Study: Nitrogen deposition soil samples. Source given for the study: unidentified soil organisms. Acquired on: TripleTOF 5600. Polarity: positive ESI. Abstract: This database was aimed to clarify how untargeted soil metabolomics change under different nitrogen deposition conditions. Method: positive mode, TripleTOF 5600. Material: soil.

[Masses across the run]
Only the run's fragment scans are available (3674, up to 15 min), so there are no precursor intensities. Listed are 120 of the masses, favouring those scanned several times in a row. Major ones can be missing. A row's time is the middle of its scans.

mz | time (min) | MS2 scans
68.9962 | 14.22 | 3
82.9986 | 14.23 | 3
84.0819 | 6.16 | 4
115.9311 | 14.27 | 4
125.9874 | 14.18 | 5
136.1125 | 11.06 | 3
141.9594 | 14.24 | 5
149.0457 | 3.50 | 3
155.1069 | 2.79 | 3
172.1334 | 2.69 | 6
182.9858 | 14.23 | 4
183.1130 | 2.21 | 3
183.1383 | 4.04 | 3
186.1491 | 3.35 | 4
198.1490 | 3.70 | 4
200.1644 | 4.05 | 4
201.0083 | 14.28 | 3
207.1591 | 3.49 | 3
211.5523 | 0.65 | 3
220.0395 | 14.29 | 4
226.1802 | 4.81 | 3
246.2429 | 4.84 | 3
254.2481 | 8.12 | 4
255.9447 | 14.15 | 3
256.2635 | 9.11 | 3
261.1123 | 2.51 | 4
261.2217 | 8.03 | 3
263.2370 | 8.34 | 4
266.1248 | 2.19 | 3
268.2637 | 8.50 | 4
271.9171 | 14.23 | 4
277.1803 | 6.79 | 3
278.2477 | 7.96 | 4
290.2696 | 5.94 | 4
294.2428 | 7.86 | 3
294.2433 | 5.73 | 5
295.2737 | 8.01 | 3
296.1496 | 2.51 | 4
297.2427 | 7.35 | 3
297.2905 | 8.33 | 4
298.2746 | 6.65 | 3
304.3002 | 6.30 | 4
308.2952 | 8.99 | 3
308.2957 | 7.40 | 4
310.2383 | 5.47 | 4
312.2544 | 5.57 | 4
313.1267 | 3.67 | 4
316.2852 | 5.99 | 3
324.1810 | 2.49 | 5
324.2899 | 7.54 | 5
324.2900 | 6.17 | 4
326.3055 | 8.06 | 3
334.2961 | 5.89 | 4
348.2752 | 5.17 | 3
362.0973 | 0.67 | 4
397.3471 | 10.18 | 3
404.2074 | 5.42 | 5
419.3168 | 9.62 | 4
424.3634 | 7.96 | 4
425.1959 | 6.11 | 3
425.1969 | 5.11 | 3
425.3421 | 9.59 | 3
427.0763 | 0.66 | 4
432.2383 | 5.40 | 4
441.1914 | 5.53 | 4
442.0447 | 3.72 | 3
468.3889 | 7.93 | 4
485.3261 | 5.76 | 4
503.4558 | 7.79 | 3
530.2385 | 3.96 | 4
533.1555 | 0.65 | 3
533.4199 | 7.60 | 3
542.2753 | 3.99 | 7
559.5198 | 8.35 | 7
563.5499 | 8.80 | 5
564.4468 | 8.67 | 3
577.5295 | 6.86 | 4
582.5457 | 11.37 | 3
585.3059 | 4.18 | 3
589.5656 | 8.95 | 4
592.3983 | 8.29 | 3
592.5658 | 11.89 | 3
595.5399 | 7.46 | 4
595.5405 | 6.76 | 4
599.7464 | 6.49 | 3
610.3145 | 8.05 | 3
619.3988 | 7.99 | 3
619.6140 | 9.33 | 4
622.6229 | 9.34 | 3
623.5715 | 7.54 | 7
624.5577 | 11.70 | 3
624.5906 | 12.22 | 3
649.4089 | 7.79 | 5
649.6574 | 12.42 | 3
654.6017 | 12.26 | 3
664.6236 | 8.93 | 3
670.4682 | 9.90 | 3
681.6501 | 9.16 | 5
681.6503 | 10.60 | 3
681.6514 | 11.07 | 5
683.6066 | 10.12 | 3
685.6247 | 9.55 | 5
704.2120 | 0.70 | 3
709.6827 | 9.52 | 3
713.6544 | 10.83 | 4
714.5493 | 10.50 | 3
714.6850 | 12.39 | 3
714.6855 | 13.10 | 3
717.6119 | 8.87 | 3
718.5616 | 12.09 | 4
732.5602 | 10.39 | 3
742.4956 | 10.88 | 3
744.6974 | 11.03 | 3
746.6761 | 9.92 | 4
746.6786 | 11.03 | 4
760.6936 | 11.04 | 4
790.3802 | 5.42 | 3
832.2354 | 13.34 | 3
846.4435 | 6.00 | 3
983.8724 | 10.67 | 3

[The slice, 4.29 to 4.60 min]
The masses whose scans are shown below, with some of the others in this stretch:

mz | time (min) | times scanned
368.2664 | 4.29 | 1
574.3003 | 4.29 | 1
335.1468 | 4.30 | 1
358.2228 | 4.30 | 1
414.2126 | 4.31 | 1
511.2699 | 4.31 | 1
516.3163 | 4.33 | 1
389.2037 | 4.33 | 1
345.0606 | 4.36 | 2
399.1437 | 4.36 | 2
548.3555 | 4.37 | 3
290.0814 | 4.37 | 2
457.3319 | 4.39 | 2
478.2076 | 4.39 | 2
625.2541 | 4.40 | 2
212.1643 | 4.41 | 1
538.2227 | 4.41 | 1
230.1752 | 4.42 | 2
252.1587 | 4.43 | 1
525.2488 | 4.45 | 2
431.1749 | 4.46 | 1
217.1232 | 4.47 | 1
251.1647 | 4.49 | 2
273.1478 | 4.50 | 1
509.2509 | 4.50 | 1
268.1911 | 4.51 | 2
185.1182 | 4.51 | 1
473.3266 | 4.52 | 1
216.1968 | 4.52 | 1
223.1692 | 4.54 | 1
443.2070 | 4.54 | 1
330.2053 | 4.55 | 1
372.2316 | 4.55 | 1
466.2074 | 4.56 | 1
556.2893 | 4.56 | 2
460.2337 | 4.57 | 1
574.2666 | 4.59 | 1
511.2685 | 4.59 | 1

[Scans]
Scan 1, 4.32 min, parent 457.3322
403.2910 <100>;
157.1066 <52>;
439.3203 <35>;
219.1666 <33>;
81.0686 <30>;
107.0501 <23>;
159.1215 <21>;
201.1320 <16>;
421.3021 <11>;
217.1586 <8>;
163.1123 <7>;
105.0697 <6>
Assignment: Ion formula probably C29H45O4+.

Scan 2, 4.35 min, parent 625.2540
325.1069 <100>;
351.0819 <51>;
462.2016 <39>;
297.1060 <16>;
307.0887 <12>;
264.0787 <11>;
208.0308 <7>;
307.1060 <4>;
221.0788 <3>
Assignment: [M+H]+ of C36H36N2O8; probably Grossamide or its isomer, COc1cc(C2Oc3c(OC)cc(C=CC(=O)NCCc4ccc(O)cc4)cc3C2C(=O)NCCc2ccc(O)cc2)ccc1O or a near isomer.
Annotated peaks:
297.1060 C13H17N2O6+
307.0887 C21H11N2O+
351.0819 C15H15N2O8+
Structure candidates for C36H36N2O8 [M+H]+, most likely first:
Grossamide or its isomer, COc1cc(C2Oc3c(OC)cc(C=CC(=O)NCCc4ccc(O)cc4)cc3C2C(=O)NCCc2ccc(O)cc2)ccc1O, p=0.25
COc1cc(O)cc(C2Oc3c(OC)cc(C=CC(=O)NCCc4ccc(O)cc4)cc3C2C(=O)NCCc2ccc(O)cc2)c1, p=0.03
other, p=0.72

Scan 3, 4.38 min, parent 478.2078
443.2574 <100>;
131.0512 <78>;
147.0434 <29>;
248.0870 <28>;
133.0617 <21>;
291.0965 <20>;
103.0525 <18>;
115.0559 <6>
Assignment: The ion is C24H32NO9+. This scan alone may not settle the call.

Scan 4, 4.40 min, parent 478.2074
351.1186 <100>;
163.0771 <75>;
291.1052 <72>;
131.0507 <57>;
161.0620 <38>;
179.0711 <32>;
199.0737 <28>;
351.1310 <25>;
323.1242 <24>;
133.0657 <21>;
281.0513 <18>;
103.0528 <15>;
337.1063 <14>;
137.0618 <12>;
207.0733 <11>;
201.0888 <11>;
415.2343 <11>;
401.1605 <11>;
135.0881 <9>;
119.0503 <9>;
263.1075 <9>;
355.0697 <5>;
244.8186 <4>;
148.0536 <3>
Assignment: The ion is C24H32NO9+.

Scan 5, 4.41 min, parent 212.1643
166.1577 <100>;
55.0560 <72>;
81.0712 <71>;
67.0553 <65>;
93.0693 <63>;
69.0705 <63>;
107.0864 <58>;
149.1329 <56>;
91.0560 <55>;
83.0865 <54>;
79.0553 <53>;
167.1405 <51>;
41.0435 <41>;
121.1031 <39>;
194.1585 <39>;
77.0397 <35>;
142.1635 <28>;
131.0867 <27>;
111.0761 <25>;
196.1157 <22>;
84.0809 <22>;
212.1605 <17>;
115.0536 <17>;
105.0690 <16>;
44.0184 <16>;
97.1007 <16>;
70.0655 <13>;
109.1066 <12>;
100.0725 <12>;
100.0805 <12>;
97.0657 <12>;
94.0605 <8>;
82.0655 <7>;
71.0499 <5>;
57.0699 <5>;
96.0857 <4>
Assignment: The ion is C12H22NO2+.
Annotated peaks:
57.0699 C4H9+
67.0553 C5H7+
69.0705 C5H9+
70.0655 C4H8N+
71.0499 C4H7O+
77.0397 C6H5+
79.0553 C6H7+
81.0712 C6H9+
82.0655 C5H8N+
83.0865 C6H11+
84.0809 C5H10N+
91.0560 C7H7+
93.0693 C7H9+
97.0657 C6H9O+
97.1007 C7H13+
105.0690 C8H9+
107.0864 C8H11+
115.0536 C9H7+
131.0867 C10H11+
149.1329 C11H17+
Structure candidates for C12H21NO2 [M+H]+, most likely first:
O=C1CCCCCCCCCCNC1=O (in silico), p=0.13
azacyclotridecane-2,13-dione, O=C1CCCCCCCCCCC(=O)N1, p=0.10
other, p=0.77

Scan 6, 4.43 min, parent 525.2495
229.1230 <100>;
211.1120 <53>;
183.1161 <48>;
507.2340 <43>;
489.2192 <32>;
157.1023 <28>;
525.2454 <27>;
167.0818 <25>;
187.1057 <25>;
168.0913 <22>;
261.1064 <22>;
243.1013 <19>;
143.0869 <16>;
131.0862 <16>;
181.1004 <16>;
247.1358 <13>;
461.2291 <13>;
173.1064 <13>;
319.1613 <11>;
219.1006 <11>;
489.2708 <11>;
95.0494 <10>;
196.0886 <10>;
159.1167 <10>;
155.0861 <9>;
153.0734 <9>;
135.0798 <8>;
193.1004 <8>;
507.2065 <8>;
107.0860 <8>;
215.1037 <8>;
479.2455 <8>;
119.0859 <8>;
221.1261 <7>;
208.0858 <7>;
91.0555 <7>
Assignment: Ion formula probably C30H37O8+.
Annotated peaks:
91.0555 C7H7+
95.0494 C6H7O+
107.0860 C8H11+
119.0859 C9H11+
131.0862 C10H11+
135.0798 C9H11O+
143.0869 C11H11+
155.0861 C12H11+
157.1023 C12H13+
159.1167 C12H15+
181.1004 C14H13+
183.1161 C14H15+
193.1004 C15H13+
211.1120 C15H15O+
219.1006 C13H15O3+
229.1230 C15H17O2+
243.1013 C15H15O3+
247.1358 C15H19O3+
461.2291 C29H33O5+
479.2455 C29H35O6+
525.2454 C30H37O8+ (precursor)

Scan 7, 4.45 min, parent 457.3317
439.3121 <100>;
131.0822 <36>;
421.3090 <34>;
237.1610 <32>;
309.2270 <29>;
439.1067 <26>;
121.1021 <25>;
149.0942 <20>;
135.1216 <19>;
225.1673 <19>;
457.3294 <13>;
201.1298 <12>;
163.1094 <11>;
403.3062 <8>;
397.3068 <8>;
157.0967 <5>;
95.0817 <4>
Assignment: Ion formula probably C29H45O4+. This scan alone may not settle the call.

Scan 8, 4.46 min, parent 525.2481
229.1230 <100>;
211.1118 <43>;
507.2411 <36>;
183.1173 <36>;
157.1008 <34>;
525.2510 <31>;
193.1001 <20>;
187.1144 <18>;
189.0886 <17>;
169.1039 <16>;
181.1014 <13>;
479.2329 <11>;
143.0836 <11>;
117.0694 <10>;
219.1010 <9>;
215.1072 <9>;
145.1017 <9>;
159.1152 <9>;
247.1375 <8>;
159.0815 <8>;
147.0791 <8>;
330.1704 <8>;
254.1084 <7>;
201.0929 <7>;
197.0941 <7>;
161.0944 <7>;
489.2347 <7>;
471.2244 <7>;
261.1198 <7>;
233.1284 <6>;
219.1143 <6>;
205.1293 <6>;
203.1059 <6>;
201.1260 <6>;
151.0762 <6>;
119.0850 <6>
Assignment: Ion formula probably C30H37O8+. Likely class: Prenol lipids.
Annotated peaks:
117.0694 C9H9+
119.0850 C9H11+
145.1017 C11H13+
151.0762 C9H11O2+
157.1008 C12H13+
159.0815 C11H11O+
181.1014 C14H13+
183.1173 C14H15+
193.1001 C15H13+
201.0929 C13H13O2+
201.1260 C14H17O+
203.1059 C13H15O2+
211.1118 C15H15O+
215.1072 C14H15O2+
219.1010 C13H15O3+
229.1230 C15H17O2+
507.2411 C30H35O7+
525.2510 C30H37O8+ (precursor)

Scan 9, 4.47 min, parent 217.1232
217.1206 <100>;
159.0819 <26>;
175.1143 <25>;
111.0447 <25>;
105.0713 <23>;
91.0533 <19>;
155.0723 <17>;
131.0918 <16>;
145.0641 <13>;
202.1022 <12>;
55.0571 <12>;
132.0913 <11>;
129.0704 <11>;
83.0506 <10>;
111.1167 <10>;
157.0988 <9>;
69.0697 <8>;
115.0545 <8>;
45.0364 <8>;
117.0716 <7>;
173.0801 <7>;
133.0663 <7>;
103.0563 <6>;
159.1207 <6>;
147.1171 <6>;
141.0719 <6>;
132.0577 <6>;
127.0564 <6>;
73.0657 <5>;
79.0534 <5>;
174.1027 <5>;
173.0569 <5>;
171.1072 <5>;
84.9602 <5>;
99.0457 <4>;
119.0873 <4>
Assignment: Ion formula probably C14H17O2+.
Annotated peaks:
69.0697 C5H9+
73.0657 C4H9O+
79.0534 C6H7+
83.0506 C5H7O+
91.0533 C7H7+
99.0457 C5H7O2+
105.0713 C8H9+
111.0447 C6H7O2+
115.0545 C9H7+
117.0716 C9H9+
119.0873 C9H11+
129.0704 C10H9+
133.0663 C9H9O+
145.0641 C10H9O+
147.1171 C11H15+
159.0819 C11H11O+
217.1206 C14H17O2+ (precursor)

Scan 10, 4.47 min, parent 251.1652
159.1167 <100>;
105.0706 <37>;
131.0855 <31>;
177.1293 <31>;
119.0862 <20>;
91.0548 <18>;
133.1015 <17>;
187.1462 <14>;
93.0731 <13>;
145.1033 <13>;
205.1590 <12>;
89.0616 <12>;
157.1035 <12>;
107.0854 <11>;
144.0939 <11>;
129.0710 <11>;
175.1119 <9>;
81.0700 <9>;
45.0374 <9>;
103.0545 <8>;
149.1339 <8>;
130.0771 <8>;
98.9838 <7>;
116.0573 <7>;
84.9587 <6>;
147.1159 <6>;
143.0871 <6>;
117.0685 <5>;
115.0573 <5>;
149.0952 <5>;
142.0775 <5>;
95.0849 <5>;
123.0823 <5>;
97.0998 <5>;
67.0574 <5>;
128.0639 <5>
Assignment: C15H23O3+; most likely C15H22O3 as [M+H]+. No structure assigned.
Annotated peaks:
81.0700 C6H9+
91.0548 C7H7+
95.0849 C7H11+
103.0545 C8H7+
105.0706 C8H9+
107.0854 C8H11+
119.0862 C9H11+
123.0823 C8H11O+
129.0710 C10H9+
131.0855 C10H11+
133.1015 C10H13+
147.1159 C11H15+
149.0952 C10H13O+
149.1339 C11H17+
159.1167 C12H15+
175.1119 C12H15O+
177.1293 C12H17O+
205.1590 C14H21O+

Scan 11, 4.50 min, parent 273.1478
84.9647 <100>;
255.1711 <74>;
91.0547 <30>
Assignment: Comes out with scan 10, and together they fit one molecule, C15H22O3, as [M+H]+ there and [M+Na]+ here. So this ion is probably C15H22NaO3+.

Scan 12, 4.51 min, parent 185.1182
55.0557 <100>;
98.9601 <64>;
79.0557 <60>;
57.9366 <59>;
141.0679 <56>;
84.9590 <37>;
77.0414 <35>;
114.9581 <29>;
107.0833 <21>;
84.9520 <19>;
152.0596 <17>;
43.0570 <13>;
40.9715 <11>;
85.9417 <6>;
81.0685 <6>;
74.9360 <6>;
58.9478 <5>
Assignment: Ion formula probably C10H17O3+. Some main peaks are unassigned, so the spectrum may be mixed.

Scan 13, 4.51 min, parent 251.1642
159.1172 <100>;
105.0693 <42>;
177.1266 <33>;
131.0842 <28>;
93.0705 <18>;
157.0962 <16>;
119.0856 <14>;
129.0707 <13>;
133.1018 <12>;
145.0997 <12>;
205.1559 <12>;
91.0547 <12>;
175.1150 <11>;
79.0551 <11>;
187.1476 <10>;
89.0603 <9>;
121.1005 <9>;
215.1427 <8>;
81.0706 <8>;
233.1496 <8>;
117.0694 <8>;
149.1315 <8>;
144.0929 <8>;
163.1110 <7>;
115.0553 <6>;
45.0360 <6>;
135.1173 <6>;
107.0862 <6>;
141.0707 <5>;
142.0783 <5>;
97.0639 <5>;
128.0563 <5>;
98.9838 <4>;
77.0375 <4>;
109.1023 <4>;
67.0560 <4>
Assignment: C15H23O3+; most likely C15H22O3 as [M+H]+. No structure assigned.
Annotated peaks:
67.0560 C5H7+
77.0375 C6H5+
79.0551 C6H7+
81.0706 C6H9+
91.0547 C7H7+
93.0705 C7H9+
97.0639 C6H9O+
105.0693 C8H9+
107.0862 C8H11+
109.1023 C8H13+
115.0553 C9H7+
117.0694 C9H9+
119.0856 C9H11+
121.1005 C9H13+
129.0707 C10H9+
133.1018 C10H13+
135.1173 C10H15+
149.1315 C11H17+
159.1172 C12H15+
163.1110 C11H15O+
177.1266 C12H17O+
187.1476 C14H19+
215.1427 C15H19O+

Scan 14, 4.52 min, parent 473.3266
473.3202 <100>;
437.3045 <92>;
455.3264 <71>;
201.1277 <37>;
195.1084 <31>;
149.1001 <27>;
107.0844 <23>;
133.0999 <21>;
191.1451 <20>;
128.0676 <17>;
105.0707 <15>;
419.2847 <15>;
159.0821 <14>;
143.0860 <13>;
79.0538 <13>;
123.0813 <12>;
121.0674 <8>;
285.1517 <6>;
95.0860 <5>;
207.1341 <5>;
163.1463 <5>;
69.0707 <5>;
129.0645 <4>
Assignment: Losses from the precursor: 2 H2O to 437.3045. Small ions: 143.0860 C11H11+, 105.0707 C8H9+, 95.0860 C7H11+. Formula: undetermined. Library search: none.

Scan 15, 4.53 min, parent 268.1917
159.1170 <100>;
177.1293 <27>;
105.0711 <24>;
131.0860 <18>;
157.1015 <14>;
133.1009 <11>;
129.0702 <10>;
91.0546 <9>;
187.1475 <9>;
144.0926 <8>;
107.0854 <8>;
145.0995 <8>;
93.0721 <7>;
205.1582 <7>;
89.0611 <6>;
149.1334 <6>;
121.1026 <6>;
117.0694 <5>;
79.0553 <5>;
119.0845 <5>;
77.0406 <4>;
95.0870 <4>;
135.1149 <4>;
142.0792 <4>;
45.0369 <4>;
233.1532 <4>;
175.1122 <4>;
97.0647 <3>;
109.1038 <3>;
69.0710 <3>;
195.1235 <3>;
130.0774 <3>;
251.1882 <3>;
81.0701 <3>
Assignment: Appears at about the same time as scan 10, and the two masses fit one molecule, C15H22O3, as [M+H]+ there and [M+NH4]+ here. So this ion is probably C15H26NO3+.
Annotated peaks:
79.0553 C6H7+
91.0546 C7H7+
95.0870 C7H11+
105.0711 C8H9+
107.0854 C8H11+
117.0694 C9H9+
119.0845 C9H11+
121.1026 C9H13+
129.0702 C10H9+
131.0860 C10H11+
133.1009 C10H13+
149.1334 C11H17+
157.1015 C12H13+
159.1170 C12H15+
177.1293 C12H17O+
187.1475 C14H19+
205.1582 C14H21O+

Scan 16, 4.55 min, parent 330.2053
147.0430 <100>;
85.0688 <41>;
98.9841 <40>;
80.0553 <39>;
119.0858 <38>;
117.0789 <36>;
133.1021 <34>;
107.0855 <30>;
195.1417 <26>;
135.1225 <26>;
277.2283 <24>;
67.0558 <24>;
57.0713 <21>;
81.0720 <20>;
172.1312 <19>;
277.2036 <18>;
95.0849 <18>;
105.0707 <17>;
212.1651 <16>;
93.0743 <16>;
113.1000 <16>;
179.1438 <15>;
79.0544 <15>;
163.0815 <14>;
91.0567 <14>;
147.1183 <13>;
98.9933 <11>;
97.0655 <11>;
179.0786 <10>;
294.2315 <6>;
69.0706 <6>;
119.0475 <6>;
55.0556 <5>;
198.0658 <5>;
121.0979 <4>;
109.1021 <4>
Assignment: Small ions: 133.1021 C10H13+, 105.0707 C8H9+, 69.0706 C5H9+, 67.0558 C5H7+, 57.0713 C4H9+, 55.0556 C4H7+. Formula: undetermined. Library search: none.

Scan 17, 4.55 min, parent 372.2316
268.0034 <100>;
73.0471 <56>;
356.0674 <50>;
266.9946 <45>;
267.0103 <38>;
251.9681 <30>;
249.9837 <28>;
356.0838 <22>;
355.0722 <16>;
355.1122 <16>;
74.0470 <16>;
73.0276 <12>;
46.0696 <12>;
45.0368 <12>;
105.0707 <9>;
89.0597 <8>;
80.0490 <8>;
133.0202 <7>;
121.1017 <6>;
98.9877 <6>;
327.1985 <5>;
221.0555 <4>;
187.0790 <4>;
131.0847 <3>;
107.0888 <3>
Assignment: Small ions: 121.1017 C9H13+, 105.0707 C8H9+, 89.0597 C4H9O2+, 73.0276 C3H5O2+. Formula: undetermined. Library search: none.

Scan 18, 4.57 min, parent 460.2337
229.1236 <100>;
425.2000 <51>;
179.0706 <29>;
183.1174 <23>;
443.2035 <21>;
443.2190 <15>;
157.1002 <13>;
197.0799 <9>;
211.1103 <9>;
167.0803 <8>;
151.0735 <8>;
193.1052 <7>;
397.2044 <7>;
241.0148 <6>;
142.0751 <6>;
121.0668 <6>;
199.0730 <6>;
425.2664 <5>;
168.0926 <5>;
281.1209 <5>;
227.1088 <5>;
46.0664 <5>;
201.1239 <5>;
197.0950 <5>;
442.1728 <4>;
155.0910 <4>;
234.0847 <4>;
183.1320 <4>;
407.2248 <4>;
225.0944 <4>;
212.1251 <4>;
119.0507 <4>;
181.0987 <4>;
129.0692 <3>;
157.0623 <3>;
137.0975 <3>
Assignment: C25H34NO7+; most likely C25H30O7 as [M+NH4]+. No structure assigned.
Annotated peaks:
157.1002 C12H13+
179.0706 C10H11O3+
183.1174 C14H15+
197.0799 C10H13O4+
197.0950 C14H13O+
211.1103 C15H15O+
227.1088 C15H15O2+
229.1236 C15H17O2+
397.2044 C24H29O5+
425.2000 C25H29O6+
443.2035 C25H31O7+

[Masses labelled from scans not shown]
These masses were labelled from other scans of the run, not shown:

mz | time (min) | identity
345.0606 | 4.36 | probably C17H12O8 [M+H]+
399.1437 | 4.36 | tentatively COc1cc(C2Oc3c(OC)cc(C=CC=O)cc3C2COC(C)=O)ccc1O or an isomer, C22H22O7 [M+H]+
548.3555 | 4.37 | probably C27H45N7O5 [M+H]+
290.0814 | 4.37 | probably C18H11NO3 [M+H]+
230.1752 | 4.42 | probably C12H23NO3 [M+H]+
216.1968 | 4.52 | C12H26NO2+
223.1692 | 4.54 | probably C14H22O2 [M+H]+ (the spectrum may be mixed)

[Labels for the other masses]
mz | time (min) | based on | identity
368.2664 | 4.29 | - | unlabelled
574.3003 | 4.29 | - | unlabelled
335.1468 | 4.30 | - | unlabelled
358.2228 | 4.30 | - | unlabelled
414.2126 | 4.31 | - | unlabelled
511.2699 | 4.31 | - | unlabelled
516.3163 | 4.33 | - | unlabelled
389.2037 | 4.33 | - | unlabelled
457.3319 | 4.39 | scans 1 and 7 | tentatively C29H45O4+
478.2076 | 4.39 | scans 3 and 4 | probably C24H32NO9+
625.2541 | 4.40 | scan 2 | likely Grossamide or its isomer, C36H36N2O8 [M+H]+
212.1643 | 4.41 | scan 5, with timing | probably [M+H-H2O]+ of the molecule that gives 230.1752 (C12H23NO3)
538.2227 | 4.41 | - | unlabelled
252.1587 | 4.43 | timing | probably [M+Na]+ of the molecule that gives 230.1752 (C12H23NO3)
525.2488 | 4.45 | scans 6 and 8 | tentatively C30H37O8+
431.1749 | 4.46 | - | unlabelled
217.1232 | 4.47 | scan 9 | tentatively C14H17O2+
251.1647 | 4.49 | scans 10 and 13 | probably C15H22O3 [M+H]+
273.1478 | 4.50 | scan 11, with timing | probably [M+Na]+ of the molecule that gives 251.1647 (C15H22O3)
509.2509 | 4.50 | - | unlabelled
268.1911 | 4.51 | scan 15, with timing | probably [M+NH4]+ of the molecule that gives 251.1647 (C15H22O3)
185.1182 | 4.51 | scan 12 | tentatively C10H17O3+ (the spectrum may be mixed)
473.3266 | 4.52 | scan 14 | unlabelled
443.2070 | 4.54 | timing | probably [M+H]+ of the molecule that gives 460.2337 (C25H30O7)
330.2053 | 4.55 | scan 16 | unlabelled
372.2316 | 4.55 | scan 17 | unlabelled
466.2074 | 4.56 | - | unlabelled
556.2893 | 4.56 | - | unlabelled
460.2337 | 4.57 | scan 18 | probably C25H30O7 [M+NH4]+
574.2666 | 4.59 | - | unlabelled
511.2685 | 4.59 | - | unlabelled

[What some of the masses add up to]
- At 4.42 min, 3 masses probably come from one molecule, C12H23NO3: 230.1752 [M+H]+, 252.1587 [M+Na]+ and 212.1643 [M+H-H2O]+.
- At 4.49 min, 3 masses probably come from one molecule, C15H22O3: 251.1647 [M+H]+, 273.1478 [M+Na]+ and 268.1911 [M+NH4]+.
- At 4.57 min, 2 masses probably come from one molecule, C25H30O7: 460.2337 [M+NH4]+ and 443.2070 [M+H]+.